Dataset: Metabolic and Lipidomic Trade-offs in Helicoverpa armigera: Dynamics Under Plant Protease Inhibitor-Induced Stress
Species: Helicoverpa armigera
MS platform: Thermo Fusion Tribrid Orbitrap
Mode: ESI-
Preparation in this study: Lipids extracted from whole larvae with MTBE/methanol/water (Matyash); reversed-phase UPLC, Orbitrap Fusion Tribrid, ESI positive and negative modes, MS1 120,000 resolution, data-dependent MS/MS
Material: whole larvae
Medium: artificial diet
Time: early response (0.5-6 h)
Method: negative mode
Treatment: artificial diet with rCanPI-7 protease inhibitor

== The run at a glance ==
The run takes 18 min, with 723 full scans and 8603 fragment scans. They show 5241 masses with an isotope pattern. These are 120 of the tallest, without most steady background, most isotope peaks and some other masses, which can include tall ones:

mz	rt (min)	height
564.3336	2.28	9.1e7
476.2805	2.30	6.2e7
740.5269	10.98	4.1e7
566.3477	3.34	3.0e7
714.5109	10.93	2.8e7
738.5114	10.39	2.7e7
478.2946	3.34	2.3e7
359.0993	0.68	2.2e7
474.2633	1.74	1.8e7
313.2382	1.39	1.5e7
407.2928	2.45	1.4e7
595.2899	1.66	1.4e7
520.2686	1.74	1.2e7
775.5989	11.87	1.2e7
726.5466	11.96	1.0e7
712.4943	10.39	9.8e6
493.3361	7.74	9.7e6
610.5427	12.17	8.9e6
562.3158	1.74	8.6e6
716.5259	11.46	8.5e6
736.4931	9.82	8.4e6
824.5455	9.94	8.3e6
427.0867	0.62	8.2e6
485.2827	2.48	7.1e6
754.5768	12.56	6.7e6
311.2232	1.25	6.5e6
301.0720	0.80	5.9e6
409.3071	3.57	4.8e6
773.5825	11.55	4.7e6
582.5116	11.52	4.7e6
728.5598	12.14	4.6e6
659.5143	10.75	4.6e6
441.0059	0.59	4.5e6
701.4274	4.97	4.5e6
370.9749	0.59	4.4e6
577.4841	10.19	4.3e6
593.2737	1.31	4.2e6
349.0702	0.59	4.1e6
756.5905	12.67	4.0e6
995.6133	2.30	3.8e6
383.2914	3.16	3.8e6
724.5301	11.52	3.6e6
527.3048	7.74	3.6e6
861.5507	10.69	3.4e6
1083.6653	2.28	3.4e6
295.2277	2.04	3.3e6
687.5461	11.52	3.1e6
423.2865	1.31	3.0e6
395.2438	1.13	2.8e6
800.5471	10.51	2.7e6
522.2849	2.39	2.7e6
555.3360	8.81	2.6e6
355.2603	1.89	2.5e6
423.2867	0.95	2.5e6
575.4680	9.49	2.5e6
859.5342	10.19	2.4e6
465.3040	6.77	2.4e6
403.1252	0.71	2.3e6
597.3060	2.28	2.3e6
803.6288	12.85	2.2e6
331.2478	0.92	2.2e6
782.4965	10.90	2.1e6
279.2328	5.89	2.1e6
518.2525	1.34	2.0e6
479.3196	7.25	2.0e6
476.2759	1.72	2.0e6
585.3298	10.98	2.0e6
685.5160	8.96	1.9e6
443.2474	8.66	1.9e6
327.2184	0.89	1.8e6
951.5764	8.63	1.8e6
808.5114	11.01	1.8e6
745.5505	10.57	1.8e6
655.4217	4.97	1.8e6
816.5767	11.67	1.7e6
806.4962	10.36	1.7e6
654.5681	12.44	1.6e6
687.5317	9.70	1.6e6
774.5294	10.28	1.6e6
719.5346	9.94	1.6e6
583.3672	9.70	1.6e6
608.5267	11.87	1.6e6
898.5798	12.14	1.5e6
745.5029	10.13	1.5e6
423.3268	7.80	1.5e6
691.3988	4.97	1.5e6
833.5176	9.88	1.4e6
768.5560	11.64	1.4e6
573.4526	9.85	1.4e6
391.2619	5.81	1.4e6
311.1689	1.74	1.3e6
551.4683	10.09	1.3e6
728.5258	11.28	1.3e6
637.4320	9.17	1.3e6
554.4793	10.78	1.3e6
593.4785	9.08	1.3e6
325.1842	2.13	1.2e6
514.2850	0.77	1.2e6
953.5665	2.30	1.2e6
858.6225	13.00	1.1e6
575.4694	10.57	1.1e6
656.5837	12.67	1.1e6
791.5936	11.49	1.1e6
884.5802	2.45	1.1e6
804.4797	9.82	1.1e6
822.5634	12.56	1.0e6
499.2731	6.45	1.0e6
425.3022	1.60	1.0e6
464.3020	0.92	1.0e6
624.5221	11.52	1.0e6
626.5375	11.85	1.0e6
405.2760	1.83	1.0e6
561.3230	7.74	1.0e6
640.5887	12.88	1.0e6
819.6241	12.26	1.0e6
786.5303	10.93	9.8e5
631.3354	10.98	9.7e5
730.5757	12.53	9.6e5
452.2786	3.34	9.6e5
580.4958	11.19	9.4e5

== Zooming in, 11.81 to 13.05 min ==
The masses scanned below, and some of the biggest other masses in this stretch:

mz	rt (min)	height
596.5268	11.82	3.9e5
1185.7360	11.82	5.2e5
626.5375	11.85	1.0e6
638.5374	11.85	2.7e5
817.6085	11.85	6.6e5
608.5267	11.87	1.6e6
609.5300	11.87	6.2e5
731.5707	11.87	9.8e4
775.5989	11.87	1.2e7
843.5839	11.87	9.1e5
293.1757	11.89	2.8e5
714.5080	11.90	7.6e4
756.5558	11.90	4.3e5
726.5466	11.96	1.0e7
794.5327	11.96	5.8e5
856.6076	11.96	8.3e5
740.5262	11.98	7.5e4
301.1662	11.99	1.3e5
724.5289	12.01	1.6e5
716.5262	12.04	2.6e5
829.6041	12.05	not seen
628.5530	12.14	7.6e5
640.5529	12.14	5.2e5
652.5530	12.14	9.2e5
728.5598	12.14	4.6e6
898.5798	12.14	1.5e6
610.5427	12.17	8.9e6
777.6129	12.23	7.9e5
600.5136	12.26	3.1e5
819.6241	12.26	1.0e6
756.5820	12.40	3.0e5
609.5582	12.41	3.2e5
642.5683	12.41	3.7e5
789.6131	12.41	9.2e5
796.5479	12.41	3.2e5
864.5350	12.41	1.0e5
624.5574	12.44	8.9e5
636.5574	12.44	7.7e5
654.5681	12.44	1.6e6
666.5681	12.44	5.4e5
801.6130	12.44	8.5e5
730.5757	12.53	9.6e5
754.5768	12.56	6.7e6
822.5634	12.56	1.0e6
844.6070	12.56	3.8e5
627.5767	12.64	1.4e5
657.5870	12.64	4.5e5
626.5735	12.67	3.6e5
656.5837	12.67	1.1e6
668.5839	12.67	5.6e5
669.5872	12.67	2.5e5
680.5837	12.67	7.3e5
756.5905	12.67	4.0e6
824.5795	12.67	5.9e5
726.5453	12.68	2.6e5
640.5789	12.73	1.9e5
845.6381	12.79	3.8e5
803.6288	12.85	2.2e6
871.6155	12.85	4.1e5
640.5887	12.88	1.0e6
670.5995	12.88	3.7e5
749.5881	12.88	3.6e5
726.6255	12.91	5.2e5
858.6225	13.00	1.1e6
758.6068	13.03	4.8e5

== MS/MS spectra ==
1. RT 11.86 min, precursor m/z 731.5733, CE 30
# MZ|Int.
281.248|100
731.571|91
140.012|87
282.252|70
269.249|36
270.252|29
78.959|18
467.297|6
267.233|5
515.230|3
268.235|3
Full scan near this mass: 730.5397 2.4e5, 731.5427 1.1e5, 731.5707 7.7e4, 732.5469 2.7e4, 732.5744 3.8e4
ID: Tentatively the lipid PE-Cer 38:1;O3 (C40H81N2O7P, [M-H]-). The spectrum may be mixed.
Peak formulas, by exact mass:
731.571 = C40H80N2O7P- precursor
281.248 = C18H33O2-
269.249 = C17H33O2-
267.233 = C17H31O2-
140.012 = C2H7NO4P-
78.959 = O3P-

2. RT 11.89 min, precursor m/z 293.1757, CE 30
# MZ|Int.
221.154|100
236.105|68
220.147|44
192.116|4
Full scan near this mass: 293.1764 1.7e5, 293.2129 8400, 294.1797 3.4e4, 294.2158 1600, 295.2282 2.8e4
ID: Level 4: C17H25O4-.
Peak formulas, by exact mass:
236.105 = C13H16O4-•
221.154 = C14H21O2- (C3H4O2 lost)
220.147 = C14H20O2-•

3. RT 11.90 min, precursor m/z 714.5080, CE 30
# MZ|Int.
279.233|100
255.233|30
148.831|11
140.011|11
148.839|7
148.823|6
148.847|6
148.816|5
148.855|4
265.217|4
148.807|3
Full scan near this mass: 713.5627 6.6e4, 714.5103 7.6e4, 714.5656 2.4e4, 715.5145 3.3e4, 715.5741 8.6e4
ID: Fragments are those of a phosphatidylethanolamine. Mass fits PE 16:0_18:2, C39H74NO8P, as [M-H]-. Chain lengths come from the fragments; sn-positions and double-bond positions are open.
Peak formulas, by exact mass:
279.233 = C18H31O2-
265.217 = C17H29O2-
255.233 = C16H31O2-
140.011 = C2H7NO4P-

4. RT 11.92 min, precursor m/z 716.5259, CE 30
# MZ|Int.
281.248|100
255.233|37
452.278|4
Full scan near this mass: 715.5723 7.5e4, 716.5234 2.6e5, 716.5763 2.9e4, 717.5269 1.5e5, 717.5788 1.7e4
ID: Level 3: PE 16:0_18:1 | C39H76NO8P | [M-H]-.
Peak formulas, by exact mass:
452.278 = C21H43NO7P-
281.248 = C18H33O2-
255.233 = C16H31O2-

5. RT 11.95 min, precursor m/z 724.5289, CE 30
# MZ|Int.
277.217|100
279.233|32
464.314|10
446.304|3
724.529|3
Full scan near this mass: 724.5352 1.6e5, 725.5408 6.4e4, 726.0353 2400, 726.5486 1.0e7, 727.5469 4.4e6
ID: [M-H]- of PE O-36:4, C41H76NO7P.
Peak formulas, by exact mass:
724.529 = C41H75NO7P- precursor
464.314 = C23H47NO6P-
279.233 = C18H31O2-
277.217 = C18H29O2-

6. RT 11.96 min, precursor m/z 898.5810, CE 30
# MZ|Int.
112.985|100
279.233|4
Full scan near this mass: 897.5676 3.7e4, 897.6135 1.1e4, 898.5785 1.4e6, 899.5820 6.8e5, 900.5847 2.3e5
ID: Tentative composition C46H86NNaO12P-. Another ion of the same compound would help confirm this.
Peak formulas, by exact mass:
279.233 = C18H31O2-
112.985 = C2H2NaO4-

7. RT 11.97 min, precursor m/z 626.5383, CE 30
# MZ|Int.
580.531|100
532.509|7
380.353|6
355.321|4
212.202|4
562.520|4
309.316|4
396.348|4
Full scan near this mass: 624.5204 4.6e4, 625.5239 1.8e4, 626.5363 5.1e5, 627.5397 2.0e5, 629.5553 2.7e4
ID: Ion formula C37H72NO6-; adduct and structure open.
Peak formulas, by exact mass:
580.531 = C36H70NO4- (CH2O2 lost)
532.509 = C35H66NO2- (C2H6O4 lost)
380.353 = C24H46NO2-

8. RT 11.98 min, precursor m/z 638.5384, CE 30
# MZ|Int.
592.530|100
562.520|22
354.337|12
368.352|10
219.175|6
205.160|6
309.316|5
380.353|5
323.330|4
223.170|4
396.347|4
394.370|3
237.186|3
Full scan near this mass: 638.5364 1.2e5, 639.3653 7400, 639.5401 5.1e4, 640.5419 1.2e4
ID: Ion formula C38H72NO6-; adduct and structure open.
Peak formulas, by exact mass:
592.530 = C37H70NO4- (CH2O2 lost)
562.520 = C36H68NO3- (C2H4O3 lost)
380.353 = C24H46NO2-
368.352 = C23H46NO2-
354.337 = C22H44NO2-
309.316 = C21H41O-
219.175 = C15H23O-
205.160 = C14H21O-

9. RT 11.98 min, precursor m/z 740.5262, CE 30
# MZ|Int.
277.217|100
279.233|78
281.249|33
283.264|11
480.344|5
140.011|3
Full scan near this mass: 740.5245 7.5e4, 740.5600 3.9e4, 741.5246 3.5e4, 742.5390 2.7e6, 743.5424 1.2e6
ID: Lipid: PE 18:1_18:2 (C41H76NO8P, [M-H]-).
Peak formulas, by exact mass:
480.344 = C24H51NO6P-
283.264 = C18H35O2-
281.249 = C18H33O2-
279.233 = C18H31O2-
277.217 = C18H29O2-

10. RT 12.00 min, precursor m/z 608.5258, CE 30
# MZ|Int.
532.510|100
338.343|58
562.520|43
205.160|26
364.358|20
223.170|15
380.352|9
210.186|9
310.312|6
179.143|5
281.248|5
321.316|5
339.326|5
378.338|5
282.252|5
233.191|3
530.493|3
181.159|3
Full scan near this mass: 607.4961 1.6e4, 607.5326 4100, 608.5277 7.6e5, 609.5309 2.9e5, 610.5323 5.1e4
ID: Tentative composition C37H70NO5-.
Peak formulas, by exact mass:
562.520 = C36H68NO3- (CH2O2 lost)
532.510 = C35H66NO2- (C2H4O3 lost)
380.352 = C24H46NO2-
378.338 = C24H44NO2-
364.358 = C24H46NO-
339.326 = C22H43O2-
338.343 = C22H44NO-
321.316 = C22H41O-
310.312 = C20H40NO-
281.248 = C18H33O2-
223.170 = C14H23O2-
210.186 = C13H24NO-
205.160 = C14H21O-
179.143 = C12H19O-

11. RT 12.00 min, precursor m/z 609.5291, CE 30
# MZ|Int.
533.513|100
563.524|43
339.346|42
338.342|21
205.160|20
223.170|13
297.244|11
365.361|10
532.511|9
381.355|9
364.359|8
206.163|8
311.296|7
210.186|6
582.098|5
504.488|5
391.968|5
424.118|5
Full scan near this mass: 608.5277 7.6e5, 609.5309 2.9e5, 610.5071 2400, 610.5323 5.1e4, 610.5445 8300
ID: Tentative composition C37H70NO5-. What was isolated is the M+1 isotope of that ion.

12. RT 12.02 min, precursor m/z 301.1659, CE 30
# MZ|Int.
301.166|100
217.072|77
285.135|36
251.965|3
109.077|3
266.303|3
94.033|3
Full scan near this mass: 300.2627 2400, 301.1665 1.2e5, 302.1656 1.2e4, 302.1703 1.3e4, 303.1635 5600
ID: Ranked ion formulas (unconfirmed): C15H25O6- 0.89. Top candidate: [M-H]- of C15H26O6. Under C15H25O6-: fragment formulas: 285.135 C14H21O6-, 217.072 C9H13O6-.

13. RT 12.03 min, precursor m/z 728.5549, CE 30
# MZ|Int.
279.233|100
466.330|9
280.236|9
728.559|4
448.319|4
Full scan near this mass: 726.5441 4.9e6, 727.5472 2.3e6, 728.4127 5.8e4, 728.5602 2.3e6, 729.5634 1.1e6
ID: Tentatively the lipid PE O-36:2 (C41H80NO7P, [M-H]-).
Peak formulas, by exact mass:
728.559 = C41H79NO7P- precursor
466.330 = C23H49NO6P-
279.233 = C18H31O2-

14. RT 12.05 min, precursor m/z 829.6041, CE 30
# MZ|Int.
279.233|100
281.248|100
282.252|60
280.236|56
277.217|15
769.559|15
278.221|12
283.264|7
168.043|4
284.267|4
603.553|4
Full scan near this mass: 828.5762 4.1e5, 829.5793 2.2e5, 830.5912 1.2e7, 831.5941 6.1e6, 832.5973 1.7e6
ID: Tentative composition C43H87N2NaO9P-. Another ion of the same compound would help confirm this.
Peak formulas, by exact mass:
283.264 = C18H35O2-
281.248 = C18H33O2-
279.233 = C18H31O2-
277.217 = C18H29O2-

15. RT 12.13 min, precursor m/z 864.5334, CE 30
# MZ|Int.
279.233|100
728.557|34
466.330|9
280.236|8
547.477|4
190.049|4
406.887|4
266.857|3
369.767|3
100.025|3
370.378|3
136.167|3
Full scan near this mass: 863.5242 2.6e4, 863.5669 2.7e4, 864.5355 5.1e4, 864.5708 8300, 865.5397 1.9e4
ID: Tentatively the lipid LPE 38:5 (C43H78NO7P, [M+CF3COO]-). Another ion of the same compound would help confirm this.

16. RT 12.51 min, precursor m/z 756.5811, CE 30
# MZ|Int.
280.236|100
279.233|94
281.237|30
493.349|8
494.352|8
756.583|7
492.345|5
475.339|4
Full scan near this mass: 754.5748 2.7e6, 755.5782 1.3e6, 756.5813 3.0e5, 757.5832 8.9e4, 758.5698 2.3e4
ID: Tentative composition C43H81NO7P-. What was isolated is the M+2 isotope of that ion.

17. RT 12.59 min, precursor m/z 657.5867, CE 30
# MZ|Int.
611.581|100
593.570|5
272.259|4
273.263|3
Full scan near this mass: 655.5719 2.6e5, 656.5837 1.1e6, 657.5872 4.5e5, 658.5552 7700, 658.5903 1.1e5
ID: Ion formula C39H78NO6-; adduct and structure open. What was isolated is the M+1 isotope of that ion.

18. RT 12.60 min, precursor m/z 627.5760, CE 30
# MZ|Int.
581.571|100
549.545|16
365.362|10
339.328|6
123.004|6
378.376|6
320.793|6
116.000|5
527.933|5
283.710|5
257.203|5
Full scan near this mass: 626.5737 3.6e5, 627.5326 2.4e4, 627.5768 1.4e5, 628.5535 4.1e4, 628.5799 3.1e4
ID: Ion formula C38H76NO5-; adduct and structure open. What was isolated is the M+1 isotope of that ion.

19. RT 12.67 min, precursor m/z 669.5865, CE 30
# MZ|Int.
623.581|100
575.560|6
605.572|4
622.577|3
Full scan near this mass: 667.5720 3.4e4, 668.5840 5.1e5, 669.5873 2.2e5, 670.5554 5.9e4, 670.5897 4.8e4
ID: Ion formula C40H78NO6-; adduct and structure open. What was isolated is the M+1 isotope of that ion.

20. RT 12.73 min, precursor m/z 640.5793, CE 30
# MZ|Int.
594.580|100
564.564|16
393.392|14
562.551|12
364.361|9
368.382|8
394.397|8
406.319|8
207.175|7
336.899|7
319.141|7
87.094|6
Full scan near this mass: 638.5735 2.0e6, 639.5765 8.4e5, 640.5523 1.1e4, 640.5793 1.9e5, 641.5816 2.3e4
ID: Reads as inorganic or metal-containing ion.

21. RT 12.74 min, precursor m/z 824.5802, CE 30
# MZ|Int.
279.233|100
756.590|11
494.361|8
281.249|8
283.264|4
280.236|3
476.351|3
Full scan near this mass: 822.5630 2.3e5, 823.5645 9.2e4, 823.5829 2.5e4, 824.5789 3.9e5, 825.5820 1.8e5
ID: Probably PE O-38:2, C43H84NO7P, as [M-H+HCOONa]-. Another ion of the same compound would help confirm this.
Peak formulas, by exact mass:
494.361 = C25H53NO6P-
283.264 = C18H35O2-
281.249 = C18H33O2-
279.233 = C18H31O2-

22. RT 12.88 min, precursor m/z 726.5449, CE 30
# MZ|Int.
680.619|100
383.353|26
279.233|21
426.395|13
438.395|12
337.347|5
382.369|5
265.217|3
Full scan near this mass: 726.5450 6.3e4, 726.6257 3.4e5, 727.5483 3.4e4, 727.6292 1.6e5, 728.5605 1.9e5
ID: Ion formula C41H77NO7P-; adduct and structure open. Some main peaks are unassigned, so the spectrum may be mixed. The spectrum may be mixed.

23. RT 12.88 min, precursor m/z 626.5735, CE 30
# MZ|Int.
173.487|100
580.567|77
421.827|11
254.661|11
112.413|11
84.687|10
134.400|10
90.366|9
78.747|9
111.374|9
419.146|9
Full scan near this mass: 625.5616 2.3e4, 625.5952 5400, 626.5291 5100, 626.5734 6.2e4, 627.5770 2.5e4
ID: Ion formula C38H76NO5-; adduct and structure open. Some main peaks are unassigned, so the spectrum may be mixed.

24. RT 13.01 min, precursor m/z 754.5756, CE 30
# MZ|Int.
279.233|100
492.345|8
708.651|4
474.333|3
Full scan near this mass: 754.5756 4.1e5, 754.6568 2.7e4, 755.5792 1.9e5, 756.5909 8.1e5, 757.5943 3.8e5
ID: [M-H]- of PE O-38:3, C43H82NO7P.
Peak formulas, by exact mass:
492.345 = C25H51NO6P-
279.233 = C18H31O2-

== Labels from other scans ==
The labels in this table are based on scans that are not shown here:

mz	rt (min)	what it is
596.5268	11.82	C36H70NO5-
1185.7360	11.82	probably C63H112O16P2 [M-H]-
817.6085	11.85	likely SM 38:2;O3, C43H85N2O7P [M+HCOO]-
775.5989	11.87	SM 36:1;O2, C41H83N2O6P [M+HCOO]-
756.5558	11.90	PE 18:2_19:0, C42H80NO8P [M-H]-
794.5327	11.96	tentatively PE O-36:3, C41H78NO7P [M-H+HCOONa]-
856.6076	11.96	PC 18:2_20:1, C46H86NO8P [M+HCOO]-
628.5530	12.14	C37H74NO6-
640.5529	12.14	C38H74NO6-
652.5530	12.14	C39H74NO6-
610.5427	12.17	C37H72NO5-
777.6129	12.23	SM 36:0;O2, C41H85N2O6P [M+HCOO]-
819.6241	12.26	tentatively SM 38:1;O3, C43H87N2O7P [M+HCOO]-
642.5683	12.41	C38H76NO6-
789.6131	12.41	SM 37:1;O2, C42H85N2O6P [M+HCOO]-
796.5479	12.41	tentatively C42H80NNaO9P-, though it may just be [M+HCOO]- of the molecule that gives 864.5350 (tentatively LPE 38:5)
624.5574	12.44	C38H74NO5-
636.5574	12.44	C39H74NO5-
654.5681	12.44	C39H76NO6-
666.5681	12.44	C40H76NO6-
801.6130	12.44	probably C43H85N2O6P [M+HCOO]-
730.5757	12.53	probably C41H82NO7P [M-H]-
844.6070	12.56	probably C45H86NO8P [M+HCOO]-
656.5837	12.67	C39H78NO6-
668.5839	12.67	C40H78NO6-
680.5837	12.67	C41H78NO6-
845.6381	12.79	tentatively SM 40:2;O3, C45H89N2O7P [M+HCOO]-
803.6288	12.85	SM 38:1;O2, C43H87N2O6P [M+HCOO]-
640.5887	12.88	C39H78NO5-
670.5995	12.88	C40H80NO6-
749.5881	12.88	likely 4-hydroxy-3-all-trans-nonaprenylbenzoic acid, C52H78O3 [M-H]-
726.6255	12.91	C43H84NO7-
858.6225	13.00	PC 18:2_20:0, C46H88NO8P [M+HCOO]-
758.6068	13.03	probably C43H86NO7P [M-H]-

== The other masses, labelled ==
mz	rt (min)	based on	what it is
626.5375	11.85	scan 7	C37H72NO6-
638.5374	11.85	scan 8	C38H72NO6-
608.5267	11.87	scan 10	tentatively C37H70NO5-
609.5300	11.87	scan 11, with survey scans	probably an isotope peak of 608.5267
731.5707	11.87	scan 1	tentatively PE-Cer 38:1;O3, C40H81N2O7P [M-H]- (the spectrum may be mixed)
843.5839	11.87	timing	probably [M+HCOO+HCOONa]- of the molecule that gives 775.5989 (SM 36:1;O2)
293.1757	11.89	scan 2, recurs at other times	C17H25O4- (perhaps background, or a peak's tail)
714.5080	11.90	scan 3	PE 16:0_18:2, C39H74NO8P [M-H]-
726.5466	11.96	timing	probably [M-H]- of the molecule that gives 794.5327 (tentatively PE O-36:3)
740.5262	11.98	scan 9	PE 18:1_18:2, C41H76NO8P [M-H]-
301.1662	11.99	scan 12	unknown
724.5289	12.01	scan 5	PE O-36:4, C41H76NO7P [M-H]-
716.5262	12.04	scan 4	PE 16:0_18:1, C39H76NO8P [M-H]-
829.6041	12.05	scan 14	tentatively C43H87N2NaO9P- (not in the survey scan, so doubtful)
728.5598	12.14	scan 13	tentatively PE O-36:2, C41H80NO7P [M-H]-
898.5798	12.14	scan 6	tentatively C46H86NNaO12P-
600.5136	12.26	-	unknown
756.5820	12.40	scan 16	perhaps an isotope peak of C43H81NO7P-
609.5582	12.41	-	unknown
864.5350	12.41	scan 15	tentatively LPE 38:5, C43H78NO7P [M+CF3COO]-
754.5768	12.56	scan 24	PE O-38:3, C43H82NO7P [M-H]-
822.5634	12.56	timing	probably [M-H+HCOONa]- of the molecule that gives 754.5768 (PE O-38:3)
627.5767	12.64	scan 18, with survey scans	probably an isotope peak of 626.5735
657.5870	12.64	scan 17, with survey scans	probably an isotope peak of 656.5837
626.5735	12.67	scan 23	probably C38H76NO5- (the spectrum may be mixed)
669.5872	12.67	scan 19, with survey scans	probably an isotope peak of 668.5839
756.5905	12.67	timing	probably [M-H]- of the molecule that gives 824.5795 (likely PE O-38:2)
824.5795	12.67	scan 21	likely PE O-38:2, C43H84NO7P [M-H+HCOONa]-
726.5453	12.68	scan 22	probably C41H77NO7P- (the spectrum may be mixed)
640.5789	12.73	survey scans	probably an isotope peak of 638.5733
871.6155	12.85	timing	probably [M+HCOO+HCOONa]- of the molecule that gives 803.6288 (SM 38:1;O2)

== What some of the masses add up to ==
- At 11.87 min, 2 masses probably come from one molecule, SM 36:1;O2 (C41H83N2O6P): 775.5989 [M+HCOO]- and 843.5839 [M+HCOO+HCOONa]-.
- At 11.96 min, 2 masses probably come from one molecule, tentatively PE O-36:3 (C41H78NO7P): 794.5327 [M-H+HCOONa]- and 726.5466 [M-H]-.
- At 12.56 min, 2 masses probably come from one molecule, PE O-38:3 (C43H82NO7P): 754.5768 [M-H]- and 822.5634 [M-H+HCOONa]-.
- At 12.67 min, 2 masses probably come from one molecule, likely PE O-38:2 (C43H84NO7P): 824.5795 [M-H+HCOONa]- and 756.5905 [M-H]-.
- At 12.85 min, 2 masses probably come from one molecule, SM 38:1;O2 (C43H87N2O6P): 803.6288 [M+HCOO]- and 871.6155 [M+HCOO+HCOONa]-.